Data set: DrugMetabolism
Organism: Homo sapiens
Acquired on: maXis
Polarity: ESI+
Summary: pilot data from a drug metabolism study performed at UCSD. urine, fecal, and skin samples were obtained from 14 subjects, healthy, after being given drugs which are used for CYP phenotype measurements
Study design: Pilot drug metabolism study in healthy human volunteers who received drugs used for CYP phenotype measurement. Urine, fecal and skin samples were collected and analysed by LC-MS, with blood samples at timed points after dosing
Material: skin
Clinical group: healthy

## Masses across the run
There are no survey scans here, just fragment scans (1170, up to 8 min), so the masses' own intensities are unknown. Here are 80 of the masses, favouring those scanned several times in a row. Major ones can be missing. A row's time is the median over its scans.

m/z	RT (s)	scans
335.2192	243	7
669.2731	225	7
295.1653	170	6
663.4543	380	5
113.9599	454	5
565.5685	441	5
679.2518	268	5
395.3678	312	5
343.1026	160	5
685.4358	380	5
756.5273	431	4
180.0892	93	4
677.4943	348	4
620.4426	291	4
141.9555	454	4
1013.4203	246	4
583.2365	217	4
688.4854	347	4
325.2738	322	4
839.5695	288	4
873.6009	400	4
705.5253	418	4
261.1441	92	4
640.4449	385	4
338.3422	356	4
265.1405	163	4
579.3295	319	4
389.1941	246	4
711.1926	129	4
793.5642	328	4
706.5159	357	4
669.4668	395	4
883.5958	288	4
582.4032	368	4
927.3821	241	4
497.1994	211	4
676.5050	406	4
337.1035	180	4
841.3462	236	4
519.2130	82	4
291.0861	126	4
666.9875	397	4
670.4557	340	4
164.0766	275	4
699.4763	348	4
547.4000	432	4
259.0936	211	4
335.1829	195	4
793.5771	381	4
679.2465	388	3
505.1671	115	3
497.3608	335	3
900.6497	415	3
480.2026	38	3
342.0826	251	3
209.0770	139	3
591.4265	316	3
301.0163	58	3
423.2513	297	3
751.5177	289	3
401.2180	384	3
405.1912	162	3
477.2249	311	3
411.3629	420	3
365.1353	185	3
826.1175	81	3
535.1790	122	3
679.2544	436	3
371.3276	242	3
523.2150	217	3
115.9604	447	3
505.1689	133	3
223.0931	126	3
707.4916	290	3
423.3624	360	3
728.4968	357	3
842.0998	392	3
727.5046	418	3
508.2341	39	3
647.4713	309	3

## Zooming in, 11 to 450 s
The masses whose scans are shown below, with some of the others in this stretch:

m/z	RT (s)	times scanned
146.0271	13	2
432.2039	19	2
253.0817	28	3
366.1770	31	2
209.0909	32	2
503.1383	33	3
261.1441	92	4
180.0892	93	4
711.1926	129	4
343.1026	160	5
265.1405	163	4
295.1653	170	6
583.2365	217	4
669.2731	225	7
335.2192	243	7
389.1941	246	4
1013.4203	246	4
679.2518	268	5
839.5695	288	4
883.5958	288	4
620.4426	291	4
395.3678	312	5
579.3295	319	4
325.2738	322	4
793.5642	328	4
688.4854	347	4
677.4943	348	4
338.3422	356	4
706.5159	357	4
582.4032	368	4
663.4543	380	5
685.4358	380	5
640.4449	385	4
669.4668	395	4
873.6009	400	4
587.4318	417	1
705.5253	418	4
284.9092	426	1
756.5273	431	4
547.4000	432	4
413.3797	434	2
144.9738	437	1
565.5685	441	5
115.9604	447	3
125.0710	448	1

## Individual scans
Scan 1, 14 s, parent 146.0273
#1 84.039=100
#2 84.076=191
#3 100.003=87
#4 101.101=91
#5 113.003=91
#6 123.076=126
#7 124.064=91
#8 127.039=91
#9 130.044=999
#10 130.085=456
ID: Ion formula probably C5H8NO2S+. Another ion of the same compound would help confirm this. Much of the strong signal is not assigned to this ion.

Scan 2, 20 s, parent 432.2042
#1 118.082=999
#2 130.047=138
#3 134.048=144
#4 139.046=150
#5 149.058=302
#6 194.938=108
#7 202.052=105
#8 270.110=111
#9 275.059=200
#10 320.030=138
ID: Ion formula probably C23H30NO7+. This scan alone may not settle the call.

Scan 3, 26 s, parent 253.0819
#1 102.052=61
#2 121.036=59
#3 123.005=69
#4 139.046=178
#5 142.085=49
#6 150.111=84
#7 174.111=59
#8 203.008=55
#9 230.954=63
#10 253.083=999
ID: Ion formula probably C11H13N2O5+. Another ion of the same compound would help confirm this.

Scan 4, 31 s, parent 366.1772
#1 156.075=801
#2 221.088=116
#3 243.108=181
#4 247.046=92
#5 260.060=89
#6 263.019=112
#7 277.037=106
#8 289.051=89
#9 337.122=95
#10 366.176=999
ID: Likely formula C16H25N5O6 ([M+H-H2O]+, ion C16H24N5O5+). This scan alone may not settle the call.
Annotated peaks:
  156.075 C6H10N3O2+
  221.088 C6H13N4O5+
  243.108 C9H15N4O4+
  366.176 precursor
Ranked candidates:
  0.30 CC(C)C(NC(=O)C(N)CCC(=O)O)C(=O)NC(Cc1cnc[nH]1)C(=O)O as [M+H-H2O]+
  0.05 CC(C)C(NC(=O)C1CCC(=O)N1)C(=O)NC(Cc1cnc[nH]1)C(=O)O as [M+H]+ (in silico)
  0.65 none of these

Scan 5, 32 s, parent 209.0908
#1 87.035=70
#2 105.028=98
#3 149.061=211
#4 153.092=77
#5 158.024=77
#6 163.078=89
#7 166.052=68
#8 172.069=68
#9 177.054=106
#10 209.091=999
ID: Ion formula probably C10H13N2O3+. This scan alone may not settle the call.

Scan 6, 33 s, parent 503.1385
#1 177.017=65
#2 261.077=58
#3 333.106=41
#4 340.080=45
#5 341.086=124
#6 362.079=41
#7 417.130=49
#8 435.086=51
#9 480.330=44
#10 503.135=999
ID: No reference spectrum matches. Formula candidates: C25H29O7P2+, score 0.21. Losses from the precursor: C6H10O5 to 341.086.

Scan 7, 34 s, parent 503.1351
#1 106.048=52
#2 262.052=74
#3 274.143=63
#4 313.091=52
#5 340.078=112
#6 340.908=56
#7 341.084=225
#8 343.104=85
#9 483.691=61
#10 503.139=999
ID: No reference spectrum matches. No formula scored well. Losses from the precursor: C6H10O5 to 341.084. Fragments with one fitting formula: 106.048 C3H8NO3+.

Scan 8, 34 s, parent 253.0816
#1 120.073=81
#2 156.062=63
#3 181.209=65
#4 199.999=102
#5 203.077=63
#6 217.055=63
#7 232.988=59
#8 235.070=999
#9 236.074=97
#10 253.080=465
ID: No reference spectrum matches. Formula candidates: C11H13N2O5+, score 0.80. The first would be C11H12N2O5 as [M+H]+. Losses from the precursor: H2O to 235.070.

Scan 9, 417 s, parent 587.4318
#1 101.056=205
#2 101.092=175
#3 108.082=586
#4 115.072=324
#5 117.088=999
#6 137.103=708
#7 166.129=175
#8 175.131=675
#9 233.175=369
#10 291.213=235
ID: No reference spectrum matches. No formula scored well. Fragments with one fitting formula: 108.082 C7H10N+.

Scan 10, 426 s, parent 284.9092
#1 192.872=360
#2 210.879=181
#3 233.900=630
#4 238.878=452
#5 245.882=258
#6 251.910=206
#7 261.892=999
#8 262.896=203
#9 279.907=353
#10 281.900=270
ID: Reads as inorganic or metal-containing ion. This scan alone may not settle the call.

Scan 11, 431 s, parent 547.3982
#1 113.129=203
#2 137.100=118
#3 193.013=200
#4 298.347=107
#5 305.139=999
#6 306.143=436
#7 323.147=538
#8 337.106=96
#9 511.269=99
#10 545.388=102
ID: Likely formula C33H54O6 ([M+H]+, ion C33H55O6+). Class: Benzene and substituted derivatives.
Annotated peaks:
  193.013 C9H5O5+
  305.139 C17H21O5+
  323.147 C17H23O6+

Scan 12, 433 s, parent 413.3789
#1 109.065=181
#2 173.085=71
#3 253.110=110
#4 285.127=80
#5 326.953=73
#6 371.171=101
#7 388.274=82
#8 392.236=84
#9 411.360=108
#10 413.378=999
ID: Ion formula probably C29H49O+. This scan alone may not settle the call.

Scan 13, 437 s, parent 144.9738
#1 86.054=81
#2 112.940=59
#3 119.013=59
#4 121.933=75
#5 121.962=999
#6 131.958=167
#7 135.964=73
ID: Reads as inorganic or metal-containing ion. This scan alone may not settle the call.

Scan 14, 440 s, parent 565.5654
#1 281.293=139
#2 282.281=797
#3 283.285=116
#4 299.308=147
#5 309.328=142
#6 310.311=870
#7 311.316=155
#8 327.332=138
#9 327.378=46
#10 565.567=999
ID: [M+H]+ of C36H72N2O2; probably N-[2-(hexadecanoylamino)ethyl]octadecanamide, CCCCCCCCCCCCCCCCCC(=O)NCCNC(=O)CCCCCCCCCCCCCCC or a near isomer.
Annotated peaks:
  281.293 C18H37N2+
  282.281 C18H36NO+
  309.328 C20H41N2+
  310.311 C20H40NO+
  565.567 precursor

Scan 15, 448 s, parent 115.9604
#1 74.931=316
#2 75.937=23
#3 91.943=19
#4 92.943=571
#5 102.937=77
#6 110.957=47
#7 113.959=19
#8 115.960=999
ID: Reads as inorganic or metal-containing ion.

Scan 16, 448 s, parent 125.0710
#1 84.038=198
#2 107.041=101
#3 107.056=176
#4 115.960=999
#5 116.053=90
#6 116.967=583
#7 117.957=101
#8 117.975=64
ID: Reads as inorganic or metal-containing ion.

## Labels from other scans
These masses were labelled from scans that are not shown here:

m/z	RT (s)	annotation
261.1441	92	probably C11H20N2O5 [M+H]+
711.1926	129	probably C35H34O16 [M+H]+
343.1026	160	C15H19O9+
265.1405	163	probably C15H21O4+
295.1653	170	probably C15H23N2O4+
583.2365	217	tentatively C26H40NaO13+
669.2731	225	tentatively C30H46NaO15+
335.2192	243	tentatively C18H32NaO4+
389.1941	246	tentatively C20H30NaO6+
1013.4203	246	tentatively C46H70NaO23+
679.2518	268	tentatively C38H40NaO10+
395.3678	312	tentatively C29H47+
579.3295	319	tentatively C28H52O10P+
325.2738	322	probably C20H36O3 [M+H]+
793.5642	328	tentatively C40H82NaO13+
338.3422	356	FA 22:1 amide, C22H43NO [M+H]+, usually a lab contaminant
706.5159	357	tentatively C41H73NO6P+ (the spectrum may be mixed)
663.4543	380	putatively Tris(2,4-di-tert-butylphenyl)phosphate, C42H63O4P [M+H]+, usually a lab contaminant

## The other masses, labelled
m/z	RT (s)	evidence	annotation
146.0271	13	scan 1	tentatively C5H8NO2S+ (the spectrum may be mixed)
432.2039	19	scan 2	tentatively C23H30NO7+
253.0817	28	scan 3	tentatively C11H13N2O5+
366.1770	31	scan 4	probably C16H25N5O6 [M+H-H2O]+
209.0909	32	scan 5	tentatively C10H13N2O3+
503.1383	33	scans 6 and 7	unlabelled
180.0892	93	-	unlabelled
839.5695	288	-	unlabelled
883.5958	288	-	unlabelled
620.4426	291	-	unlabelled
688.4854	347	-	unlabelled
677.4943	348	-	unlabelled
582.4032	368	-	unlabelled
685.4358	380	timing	probably [M+Na]+ of the molecule that gives 663.4543 (putatively Tris(2,4-di-tert-butylphenyl)phosphate), usually a lab contaminant
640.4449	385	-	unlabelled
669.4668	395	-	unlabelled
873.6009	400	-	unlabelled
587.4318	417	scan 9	unlabelled
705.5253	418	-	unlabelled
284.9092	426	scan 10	probably an inorganic or metal-containing ion
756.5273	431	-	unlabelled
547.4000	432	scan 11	probably C33H54O6 [M+H]+
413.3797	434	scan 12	tentatively C29H49O+
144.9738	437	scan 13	probably an inorganic or metal-containing ion
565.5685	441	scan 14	likely N-[2-(hexadecanoylamino)ethyl]octadecanamide or an isomer, C36H72N2O2 [M+H]+, usually a lab contaminant
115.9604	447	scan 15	probably an inorganic or metal-containing ion
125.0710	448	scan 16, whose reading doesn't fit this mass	unlabelled

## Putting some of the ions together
- At 380 s, 2 masses probably come from one molecule, putatively Tris(2,4-di-tert-butylphenyl)phosphate (C42H63O4P), usually a lab contaminant: 663.4543 [M+H]+ and 685.4358 [M+Na]+.